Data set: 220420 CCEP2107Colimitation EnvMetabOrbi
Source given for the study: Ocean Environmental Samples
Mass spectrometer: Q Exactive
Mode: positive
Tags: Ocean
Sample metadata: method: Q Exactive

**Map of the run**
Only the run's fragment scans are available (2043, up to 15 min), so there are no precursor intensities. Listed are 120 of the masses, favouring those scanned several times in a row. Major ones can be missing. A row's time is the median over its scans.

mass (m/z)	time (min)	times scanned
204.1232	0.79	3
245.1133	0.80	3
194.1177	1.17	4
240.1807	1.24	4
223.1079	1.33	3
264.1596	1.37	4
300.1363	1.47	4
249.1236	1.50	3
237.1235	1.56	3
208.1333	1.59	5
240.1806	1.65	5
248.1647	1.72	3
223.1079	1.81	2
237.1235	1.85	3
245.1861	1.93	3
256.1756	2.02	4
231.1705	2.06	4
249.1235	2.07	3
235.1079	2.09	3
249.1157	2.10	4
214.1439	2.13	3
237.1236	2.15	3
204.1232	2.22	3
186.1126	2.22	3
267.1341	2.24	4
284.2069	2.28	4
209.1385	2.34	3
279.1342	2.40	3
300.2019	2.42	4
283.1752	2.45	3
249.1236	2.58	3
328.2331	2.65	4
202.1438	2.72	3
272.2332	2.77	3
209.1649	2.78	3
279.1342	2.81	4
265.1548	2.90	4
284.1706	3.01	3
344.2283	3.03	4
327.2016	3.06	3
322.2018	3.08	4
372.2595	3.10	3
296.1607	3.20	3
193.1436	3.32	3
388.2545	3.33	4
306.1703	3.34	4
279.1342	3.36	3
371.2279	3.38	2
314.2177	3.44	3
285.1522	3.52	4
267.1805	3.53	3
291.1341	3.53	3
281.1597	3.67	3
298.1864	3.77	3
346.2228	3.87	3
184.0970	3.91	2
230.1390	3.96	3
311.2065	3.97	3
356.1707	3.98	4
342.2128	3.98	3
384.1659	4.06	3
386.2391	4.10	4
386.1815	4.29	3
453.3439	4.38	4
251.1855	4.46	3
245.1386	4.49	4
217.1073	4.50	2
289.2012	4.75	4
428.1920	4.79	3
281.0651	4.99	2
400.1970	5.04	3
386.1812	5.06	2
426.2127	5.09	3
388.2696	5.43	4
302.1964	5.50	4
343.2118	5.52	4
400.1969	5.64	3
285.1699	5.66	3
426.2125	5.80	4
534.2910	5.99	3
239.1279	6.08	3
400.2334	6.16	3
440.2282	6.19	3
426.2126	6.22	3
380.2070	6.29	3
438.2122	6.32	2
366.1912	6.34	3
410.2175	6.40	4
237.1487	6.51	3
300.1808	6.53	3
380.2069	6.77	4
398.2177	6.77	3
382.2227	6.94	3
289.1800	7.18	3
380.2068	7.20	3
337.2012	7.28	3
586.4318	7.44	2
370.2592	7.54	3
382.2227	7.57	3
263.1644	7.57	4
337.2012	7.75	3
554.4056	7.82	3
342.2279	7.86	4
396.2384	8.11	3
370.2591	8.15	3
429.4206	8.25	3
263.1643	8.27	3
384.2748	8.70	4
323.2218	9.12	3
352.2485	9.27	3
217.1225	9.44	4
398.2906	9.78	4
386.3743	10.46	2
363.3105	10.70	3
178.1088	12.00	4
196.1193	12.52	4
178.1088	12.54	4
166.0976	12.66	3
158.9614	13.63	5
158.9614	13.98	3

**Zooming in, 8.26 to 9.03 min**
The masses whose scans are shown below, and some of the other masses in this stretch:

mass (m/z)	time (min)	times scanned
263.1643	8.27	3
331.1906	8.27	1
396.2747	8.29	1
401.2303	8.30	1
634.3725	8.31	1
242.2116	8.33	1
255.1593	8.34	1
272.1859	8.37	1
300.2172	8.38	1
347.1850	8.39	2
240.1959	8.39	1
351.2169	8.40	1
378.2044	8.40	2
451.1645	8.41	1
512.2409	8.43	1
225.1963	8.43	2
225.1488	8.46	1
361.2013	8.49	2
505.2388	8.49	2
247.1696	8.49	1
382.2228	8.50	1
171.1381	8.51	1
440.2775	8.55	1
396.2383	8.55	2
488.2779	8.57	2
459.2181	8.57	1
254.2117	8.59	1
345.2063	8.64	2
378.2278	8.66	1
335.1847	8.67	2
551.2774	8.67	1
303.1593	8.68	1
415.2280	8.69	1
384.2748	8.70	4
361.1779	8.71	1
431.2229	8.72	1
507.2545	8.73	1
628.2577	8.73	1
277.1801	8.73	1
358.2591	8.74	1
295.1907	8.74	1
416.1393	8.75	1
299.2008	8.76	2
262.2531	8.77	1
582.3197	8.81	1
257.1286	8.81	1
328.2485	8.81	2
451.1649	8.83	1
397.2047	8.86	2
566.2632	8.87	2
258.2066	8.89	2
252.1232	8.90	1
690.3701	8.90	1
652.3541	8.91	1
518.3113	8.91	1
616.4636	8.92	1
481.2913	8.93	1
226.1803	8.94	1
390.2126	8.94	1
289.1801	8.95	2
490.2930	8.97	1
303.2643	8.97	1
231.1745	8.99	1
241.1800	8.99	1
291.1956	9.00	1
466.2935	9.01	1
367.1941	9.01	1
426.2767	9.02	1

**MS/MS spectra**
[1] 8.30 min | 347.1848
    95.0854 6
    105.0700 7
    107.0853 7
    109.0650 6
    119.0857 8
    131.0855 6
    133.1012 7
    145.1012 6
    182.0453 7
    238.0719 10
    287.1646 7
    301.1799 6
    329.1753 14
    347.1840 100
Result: Tentative composition C20H27O5+. Estimated probability 0.79.
Fragment ions: 347.1840 = C20H27O5+ precursor | 329.1753 = C20H25O4+ | 301.1799 = C19H25O3+ | 287.1646 = C18H23O3+ | 145.1012 = C11H13+ | 131.0855 = C10H11+ | 119.0857 = C9H11+ | 109.0650 = C7H9O+ | 107.0853 = C8H11+ | 105.0700 = C8H9+ | 95.0854 = C7H11+

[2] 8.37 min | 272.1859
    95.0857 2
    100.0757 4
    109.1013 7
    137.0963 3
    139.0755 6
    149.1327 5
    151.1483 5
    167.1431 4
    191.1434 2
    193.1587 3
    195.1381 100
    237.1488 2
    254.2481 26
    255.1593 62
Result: The ion is C14H26NO4+. Estimated probability 1.00.
Fragment ions: 255.1593 = C14H23O4+ | 195.1381 = C12H19O2+ | 167.1431 = C11H19O+ | 151.1483 = C11H19+ | 149.1327 = C11H17+ | 139.0755 = C8H11O2+ | 109.1013 = C8H13+

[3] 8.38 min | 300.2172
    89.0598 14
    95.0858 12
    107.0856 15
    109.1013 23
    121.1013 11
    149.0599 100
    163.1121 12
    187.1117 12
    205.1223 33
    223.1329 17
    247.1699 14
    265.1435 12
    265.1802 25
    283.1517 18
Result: C16H30NO4+; most likely C16H26O4 as [M+NH4]+. No structure assigned. Estimated probability 0.93.
Fragment ions: 265.1802 = C16H25O3+ | 247.1699 = C16H23O2+ | 223.1329 = C13H19O3+ | 205.1223 = C13H17O2+ | 187.1117 = C13H15O+ | 163.1121 = C11H15O+ | 149.0599 = C9H9O2+ | 109.1013 = C8H13+ | 107.0856 = C8H11+ | 95.0858 = C7H11+

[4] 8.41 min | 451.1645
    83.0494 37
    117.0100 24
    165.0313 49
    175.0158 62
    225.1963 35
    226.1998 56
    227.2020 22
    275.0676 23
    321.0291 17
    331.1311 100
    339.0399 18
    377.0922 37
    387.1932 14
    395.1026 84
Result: Precursor loses C4H8 to 395.1026. By mass alone: 83.0494 C5H7O+.

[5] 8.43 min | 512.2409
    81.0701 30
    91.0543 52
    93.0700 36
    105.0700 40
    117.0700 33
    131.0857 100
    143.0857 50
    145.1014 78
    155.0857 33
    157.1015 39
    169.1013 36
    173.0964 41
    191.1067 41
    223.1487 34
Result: Candidate ion formulas, none certain: C25H39NO8P+ 0.71. The first would be C25H38NO8P as [M+H]+. Under C25H39NO8P+: fragment formulas: 223.1487 C17H19+, 191.1067 C12H15O2+, 173.0964 C12H13O+, 169.1013 C13H13+, 157.1015 C12H13+, 155.0857 C12H11+, 145.1014 C11H13+, 143.0857 C11H11+, 131.0857 C10H11+, 117.0700 C9H9+, 105.0700 C8H9+, 93.0700 C7H9+, 91.0543 C7H7+, 81.0701 C6H9+.

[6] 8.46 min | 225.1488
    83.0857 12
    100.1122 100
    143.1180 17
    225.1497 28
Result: The ion is C13H21O3+. This scan alone may not settle the call.

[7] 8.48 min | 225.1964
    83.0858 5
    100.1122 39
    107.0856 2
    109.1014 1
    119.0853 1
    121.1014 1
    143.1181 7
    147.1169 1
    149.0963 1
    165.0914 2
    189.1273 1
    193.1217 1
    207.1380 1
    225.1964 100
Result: Likely Dicyclohexylurea, O=C(NC1CCCCC1)NC1CCCCC1 (C13H24N2O, [M+H]+). Estimated probability 0.71.
Ranked candidates for C13H24N2O [M+H]+: Dicyclohexylurea, O=C(NC1CCCCC1)NC1CCCCC1, p=71% | not listed, p=29%
Fragment ions: 225.1964 = C13H25N2O+ precursor | 143.1181 = C7H15N2O+ | 107.0856 = C8H11+ | 100.1122 = C6H14N+ | 83.0858 = C6H11+

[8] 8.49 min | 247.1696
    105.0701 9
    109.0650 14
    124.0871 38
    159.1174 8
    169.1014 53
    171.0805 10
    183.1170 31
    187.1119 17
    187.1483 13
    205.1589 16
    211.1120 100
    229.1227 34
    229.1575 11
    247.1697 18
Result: The ion is C16H23O2+.

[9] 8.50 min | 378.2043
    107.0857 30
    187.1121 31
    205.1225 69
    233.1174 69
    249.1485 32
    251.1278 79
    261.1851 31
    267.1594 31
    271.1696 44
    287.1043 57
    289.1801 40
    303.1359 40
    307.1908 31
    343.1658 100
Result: Tentative composition C18H33ClNO5+. Estimated probability 0.75.
Fragment ions: 303.1359 = C15H24ClO4+ | 267.1594 = C15H23O4+ | 261.1851 = C17H25O2+ | 249.1485 = C15H21O3+ | 205.1225 = C13H17O2+ | 187.1121 = C13H15O+ | 107.0857 = C8H11+

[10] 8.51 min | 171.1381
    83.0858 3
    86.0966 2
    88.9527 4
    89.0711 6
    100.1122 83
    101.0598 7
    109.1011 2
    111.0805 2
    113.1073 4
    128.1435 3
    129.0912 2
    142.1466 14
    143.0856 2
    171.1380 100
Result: C10H19O2+; most likely C10H18O2 as [M+H]+. No structure assigned.

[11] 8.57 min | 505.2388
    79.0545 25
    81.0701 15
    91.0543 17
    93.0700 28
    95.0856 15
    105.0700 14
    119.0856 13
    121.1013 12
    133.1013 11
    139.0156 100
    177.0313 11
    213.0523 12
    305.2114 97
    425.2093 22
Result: By mass alone: 119.0856 C9H11+, 105.0700 C8H9+, 95.0856 C7H11+, 93.0700 C7H9+, 91.0543 C7H7+, 81.0701 C6H9+, 79.0545 C6H7+.

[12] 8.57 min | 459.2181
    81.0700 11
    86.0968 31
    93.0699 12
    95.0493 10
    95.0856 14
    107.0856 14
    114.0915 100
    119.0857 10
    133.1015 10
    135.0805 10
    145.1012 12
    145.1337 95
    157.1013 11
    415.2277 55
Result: Tentative composition C23H37Cl2N2O3+. Estimated probability 0.65.
Fragment ions: 415.2277 = C22H37Cl2N2O+ | 157.1013 = C12H13+ | 145.1337 = C7H17N2O+ | 145.1012 = C11H13+ | 135.0805 = C9H11O+ | 119.0857 = C9H11+ | 114.0915 = C6H12NO+ | 107.0856 = C8H11+ | 95.0856 = C7H11+ | 95.0493 = C6H7O+ | 93.0699 = C7H9+ | 86.0968 = C5H12N+ | 81.0700 = C6H9+

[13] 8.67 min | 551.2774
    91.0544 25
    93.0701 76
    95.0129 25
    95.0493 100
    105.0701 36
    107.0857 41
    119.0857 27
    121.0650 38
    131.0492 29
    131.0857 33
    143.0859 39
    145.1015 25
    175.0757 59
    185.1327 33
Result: By mass alone: 145.1015 C11H13+, 143.0859 C11H11+, 131.0857 C10H11+, 121.0650 C8H9O+, 119.0857 C9H11+, 107.0857 C8H11+, 105.0701 C8H9+, 95.0493 C6H7O+, 95.0129 C5H3O2+, 93.0701 C7H9+, 91.0544 C7H7+. Candidate ion formulas, none certain: C29H44O8P+ 0.40. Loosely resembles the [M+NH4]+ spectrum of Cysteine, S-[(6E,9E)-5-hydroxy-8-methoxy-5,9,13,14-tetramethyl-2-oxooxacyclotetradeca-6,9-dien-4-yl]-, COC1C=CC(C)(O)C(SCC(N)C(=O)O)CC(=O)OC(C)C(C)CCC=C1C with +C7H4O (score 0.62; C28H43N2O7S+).

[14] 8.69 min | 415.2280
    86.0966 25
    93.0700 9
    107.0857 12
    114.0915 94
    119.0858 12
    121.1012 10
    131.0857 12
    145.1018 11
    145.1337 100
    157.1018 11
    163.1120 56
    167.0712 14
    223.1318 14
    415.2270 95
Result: By mass alone: 163.1120 C11H15O+, 157.1018 C12H13+, 145.1337 C7H17N2O+, 145.1018 C11H13+, 131.0857 C10H11+, 119.0858 C9H11+, 114.0915 C6H12NO+, 107.0857 C8H11+, 93.0700 C7H9+, 86.0966 C5H12N+.

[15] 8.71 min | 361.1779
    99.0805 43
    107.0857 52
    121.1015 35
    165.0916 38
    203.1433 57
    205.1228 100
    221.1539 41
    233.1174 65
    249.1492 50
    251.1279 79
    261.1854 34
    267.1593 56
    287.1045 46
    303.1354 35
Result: Candidate ion formulas, none certain: C17H30O6P+ 0.56. The first would be C17H29O6P as [M+H]+. Under C17H30O6P+: fragment formulas: 303.1354 C14H24O5P+, 287.1045 C13H20O5P+, 261.1854 C17H25O2+, 249.1492 C15H21O3+, 233.1174 C14H17O3+, 221.1539 C14H21O2+, 205.1228 C13H17O2+, 203.1433 C14H19O+, 165.0916 C10H13O2+, 107.0857 C8H11+, 99.0805 C6H11O+.

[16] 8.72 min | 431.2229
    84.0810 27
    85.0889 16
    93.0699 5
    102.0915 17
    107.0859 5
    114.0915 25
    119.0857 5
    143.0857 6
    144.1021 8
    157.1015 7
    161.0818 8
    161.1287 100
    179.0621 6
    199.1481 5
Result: By mass alone: 161.1287 C7H17N2O2+, 157.1015 C12H13+, 144.1021 C7H14NO2+, 143.0857 C11H11+, 114.0915 C6H12NO+, 102.0915 C5H12NO+, 84.0810 C5H10N+. Candidate ion formulas, none certain: C22H37Cl2N2O2+ 0.08.

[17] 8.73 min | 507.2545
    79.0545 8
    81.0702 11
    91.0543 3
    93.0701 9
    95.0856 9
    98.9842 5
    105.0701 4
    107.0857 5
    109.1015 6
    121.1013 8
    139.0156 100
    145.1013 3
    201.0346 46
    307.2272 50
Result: By mass alone: 109.1015 C8H13+, 95.0856 C7H11+, 93.0701 C7H9+, 81.0702 C6H9+, 79.0545 C6H7+.

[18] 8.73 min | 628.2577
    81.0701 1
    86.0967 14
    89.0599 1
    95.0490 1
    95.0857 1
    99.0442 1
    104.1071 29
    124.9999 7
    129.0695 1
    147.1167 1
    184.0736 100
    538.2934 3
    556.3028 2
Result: By mass alone: 104.1071 C5H14NO+, 86.0967 C5H12N+.

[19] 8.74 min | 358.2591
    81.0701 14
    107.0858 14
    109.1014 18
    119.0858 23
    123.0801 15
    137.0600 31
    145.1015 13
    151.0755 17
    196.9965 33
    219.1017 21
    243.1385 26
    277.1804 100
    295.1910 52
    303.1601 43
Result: Tentative composition C19H36NO5+. Estimated probability 0.56.
Fragment ions: 295.1910 = C17H27O4+ | 277.1804 = C17H25O3+ | 151.0755 = C9H11O2+ | 145.1015 = C11H13+ | 137.0600 = C8H9O2+ | 123.0801 = C8H11O+ | 119.0858 = C9H11+ | 109.1014 = C8H13+ | 107.0858 = C8H11+ | 81.0701 = C6H9+

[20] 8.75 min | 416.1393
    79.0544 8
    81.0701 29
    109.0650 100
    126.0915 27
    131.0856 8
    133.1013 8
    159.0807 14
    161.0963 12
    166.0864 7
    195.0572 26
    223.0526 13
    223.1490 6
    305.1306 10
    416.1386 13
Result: Tentative composition C20H28Cl2NO4+. Estimated probability 0.62.
Fragment ions: 416.1386 = C20H28Cl2NO4+ precursor | 305.1306 = C18H22ClO2+ | 223.1490 = C17H19+ | 223.0526 = C12H12ClO2+ | 195.0572 = C11H12ClO+ | 166.0864 = C9H12NO2+ | 161.0963 = C11H13O+ | 159.0807 = C11H11O+ | 131.0856 = C10H11+ | 126.0915 = C7H12NO+ | 109.0650 = C7H9O+ | 81.0701 = C6H9+ | 79.0544 = C6H7+

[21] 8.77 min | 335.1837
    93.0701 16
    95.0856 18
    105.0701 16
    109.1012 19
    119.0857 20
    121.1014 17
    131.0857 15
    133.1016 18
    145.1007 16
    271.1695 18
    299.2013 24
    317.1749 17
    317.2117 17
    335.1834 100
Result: Tentative composition C17H28NaO5+. This spectrum alone may not be enough to confirm it. Estimated probability 0.58.
Fragment ions: 335.1834 = C17H28NaO5+ precursor | 145.1007 = C11H13+ | 131.0857 = C10H11+ | 119.0857 = C9H11+ | 109.1012 = C8H13+ | 105.0701 = C8H9+ | 95.0856 = C7H11+ | 93.0701 = C7H9+

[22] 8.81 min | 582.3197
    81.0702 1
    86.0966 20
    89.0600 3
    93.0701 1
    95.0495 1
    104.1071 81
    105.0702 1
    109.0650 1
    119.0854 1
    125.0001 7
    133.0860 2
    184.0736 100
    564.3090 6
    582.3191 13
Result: Tentative composition C30H49NO8P+. Estimated probability 0.76. Class: Glycerophospholipids.
Fragment ions: 582.3191 = C30H49NO8P+ precursor | 564.3090 = C30H47NO7P+ | 184.0736 = C5H15NO4P+ | 125.0001 = C2H6O4P+ | 104.1071 = C5H14NO+ | 86.0966 = C5H12N+

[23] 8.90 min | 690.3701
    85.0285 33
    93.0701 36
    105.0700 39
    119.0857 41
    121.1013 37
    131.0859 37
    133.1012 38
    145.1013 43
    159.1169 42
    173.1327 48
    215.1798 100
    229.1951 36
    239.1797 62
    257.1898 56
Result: Tentative composition C33H56NO14+.
Fragment ions: 257.1898 = C18H25O+ | 239.1797 = C18H23+ | 229.1951 = C17H25+ | 215.1798 = C16H23+ | 173.1327 = C13H17+ | 159.1169 = C12H15+ | 145.1013 = C11H13+ | 131.0859 = C10H11+ | 119.0857 = C9H11+ | 105.0700 = C8H9+ | 93.0701 = C7H9+ | 85.0285 = C4H5O2+

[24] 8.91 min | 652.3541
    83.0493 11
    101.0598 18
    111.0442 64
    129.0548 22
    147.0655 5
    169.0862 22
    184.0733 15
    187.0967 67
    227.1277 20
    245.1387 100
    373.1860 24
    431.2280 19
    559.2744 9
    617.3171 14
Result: C30H54NO14+; most likely C30H50O14 as [M+NH4]+. No structure assigned. Estimated probability 0.92.
Fragment ions: 617.3171 = C30H49O13+ | 559.2744 = C27H43O12+ | 431.2280 = C21H35O9+ | 373.1860 = C18H29O8+ | 245.1387 = C12H21O5+ | 227.1277 = C12H19O4+ | 187.0967 = C9H15O4+ | 169.0862 = C9H13O3+ | 147.0655 = C6H11O4+ | 129.0548 = C6H9O3+ | 111.0442 = C6H7O2+ | 101.0598 = C5H9O2+ | 83.0493 = C5H7O+

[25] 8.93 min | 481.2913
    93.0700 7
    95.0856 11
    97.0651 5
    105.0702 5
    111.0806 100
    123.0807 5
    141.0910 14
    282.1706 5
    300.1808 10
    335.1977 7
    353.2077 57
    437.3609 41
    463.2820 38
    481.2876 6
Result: The ion is C25H41N2O7+. Estimated probability 0.97.
Fragment ions: 481.2876 = C25H41N2O7+ precursor | 463.2820 = C25H39N2O6+ | 353.2077 = C18H29N2O5+ | 335.1977 = C18H27N2O4+ | 300.1808 = C15H26NO5+ | 282.1706 = C15H24NO4+ | 141.0910 = C8H13O2+ | 123.0807 = C8H11O+ | 111.0806 = C7H11O+ | 105.0702 = C8H9+ | 97.0651 = C6H9O+ | 95.0856 = C7H11+ | 93.0700 = C7H9+

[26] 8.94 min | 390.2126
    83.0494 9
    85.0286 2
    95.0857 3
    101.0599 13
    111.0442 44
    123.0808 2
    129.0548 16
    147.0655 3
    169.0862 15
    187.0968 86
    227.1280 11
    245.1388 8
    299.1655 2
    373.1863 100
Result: The ion is C18H32NO8+. Estimated probability 1.00. Class: Carboxylic acids and derivatives.
Fragment ions: 373.1863 = C18H29O8+ | 245.1388 = C12H21O5+ | 227.1280 = C12H19O4+ | 187.0968 = C9H15O4+ | 169.0862 = C9H13O3+ | 129.0548 = C6H9O3+ | 111.0442 = C6H7O2+ | 101.0599 = C5H9O2+ | 83.0494 = C5H7O+

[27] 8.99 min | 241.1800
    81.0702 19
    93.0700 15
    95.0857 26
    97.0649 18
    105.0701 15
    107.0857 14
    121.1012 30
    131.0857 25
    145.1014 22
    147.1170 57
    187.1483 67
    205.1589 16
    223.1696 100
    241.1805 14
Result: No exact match. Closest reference: FA 18:2;O ([M+H]+ 297.2424), shifted by -56.0626 (-C4H8). Likely C14H24O3, observed as [M+H]+. Likely change: C4H8 fewer (shorter chain). Treat the relationship as a lead only.
Fragment ions: 241.1805 = C14H25O3+ precursor | 223.1696 = C14H23O2+ | 205.1589 = C14H21O+ | 187.1483 = C14H19+ | 147.1170 = C11H15+ | 145.1014 = C11H13+ | 131.0857 = C10H11+ | 107.0857 = C8H11+ | 105.0701 = C8H9+ | 97.0649 = C6H9O+ | 95.0857 = C7H11+ | 93.0700 = C7H9+ | 81.0702 = C6H9+

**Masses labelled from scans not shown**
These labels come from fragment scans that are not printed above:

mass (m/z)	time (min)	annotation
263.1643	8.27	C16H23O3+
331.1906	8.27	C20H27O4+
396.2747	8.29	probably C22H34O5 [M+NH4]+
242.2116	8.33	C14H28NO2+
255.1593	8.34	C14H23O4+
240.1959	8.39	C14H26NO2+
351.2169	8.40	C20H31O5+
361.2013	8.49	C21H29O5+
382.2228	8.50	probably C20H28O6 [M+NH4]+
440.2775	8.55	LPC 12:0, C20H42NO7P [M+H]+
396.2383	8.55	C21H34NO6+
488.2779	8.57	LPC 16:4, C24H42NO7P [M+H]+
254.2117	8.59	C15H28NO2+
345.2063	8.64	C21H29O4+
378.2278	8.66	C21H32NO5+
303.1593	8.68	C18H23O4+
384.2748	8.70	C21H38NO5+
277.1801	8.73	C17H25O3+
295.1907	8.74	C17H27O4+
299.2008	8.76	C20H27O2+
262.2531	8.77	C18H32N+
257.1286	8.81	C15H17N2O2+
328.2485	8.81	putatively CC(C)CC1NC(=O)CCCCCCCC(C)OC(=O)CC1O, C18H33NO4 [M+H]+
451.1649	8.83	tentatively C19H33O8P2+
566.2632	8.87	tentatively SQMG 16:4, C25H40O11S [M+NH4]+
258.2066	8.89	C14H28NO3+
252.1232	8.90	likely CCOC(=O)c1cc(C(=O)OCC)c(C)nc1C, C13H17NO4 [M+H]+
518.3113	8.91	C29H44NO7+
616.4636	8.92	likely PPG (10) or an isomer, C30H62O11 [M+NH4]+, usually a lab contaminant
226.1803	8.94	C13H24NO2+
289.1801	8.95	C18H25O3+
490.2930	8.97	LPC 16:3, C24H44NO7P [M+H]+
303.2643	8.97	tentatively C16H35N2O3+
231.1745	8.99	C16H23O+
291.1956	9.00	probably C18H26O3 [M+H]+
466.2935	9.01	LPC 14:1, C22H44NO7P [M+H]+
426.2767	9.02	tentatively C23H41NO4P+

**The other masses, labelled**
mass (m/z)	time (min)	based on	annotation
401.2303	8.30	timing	probably [M+Na]+ of the molecule that gives 396.2747 (C22H34O5)
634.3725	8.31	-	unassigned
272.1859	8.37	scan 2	C14H26NO4+
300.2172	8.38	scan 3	probably C16H26O4 [M+NH4]+
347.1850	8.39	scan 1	tentatively C20H27O5+
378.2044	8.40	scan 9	tentatively C18H33ClNO5+
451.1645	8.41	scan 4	unassigned
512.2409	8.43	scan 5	unassigned
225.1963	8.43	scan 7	likely Dicyclohexylurea, C13H24N2O [M+H]+, usually a lab contaminant
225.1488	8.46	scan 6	probably C13H21O3+
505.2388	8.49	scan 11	unassigned
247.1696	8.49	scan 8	probably C16H23O2+
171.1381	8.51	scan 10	probably C10H18O2 [M+H]+
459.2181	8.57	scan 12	tentatively C23H37Cl2N2O3+
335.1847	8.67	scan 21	tentatively C17H28NaO5+
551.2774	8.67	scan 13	unassigned
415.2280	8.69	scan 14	unassigned
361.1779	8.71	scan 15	unassigned
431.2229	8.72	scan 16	unassigned
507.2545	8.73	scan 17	unassigned
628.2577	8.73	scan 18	unassigned
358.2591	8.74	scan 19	tentatively C19H36NO5+
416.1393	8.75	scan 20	tentatively C20H28Cl2NO4+
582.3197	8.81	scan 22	tentatively C30H49NO8P+
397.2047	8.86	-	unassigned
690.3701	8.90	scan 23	tentatively C33H56NO14+
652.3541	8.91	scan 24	probably C30H50O14 [M+NH4]+
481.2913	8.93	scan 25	C25H41N2O7+
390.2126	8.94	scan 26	C18H32NO8+
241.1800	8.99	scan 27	probably C14H24O3 [M+H]+
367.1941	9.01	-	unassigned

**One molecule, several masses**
- At 8.29 min, 2 masses probably come from one molecule, C22H34O5: 396.2747 [M+NH4]+ and 401.2303 [M+Na]+.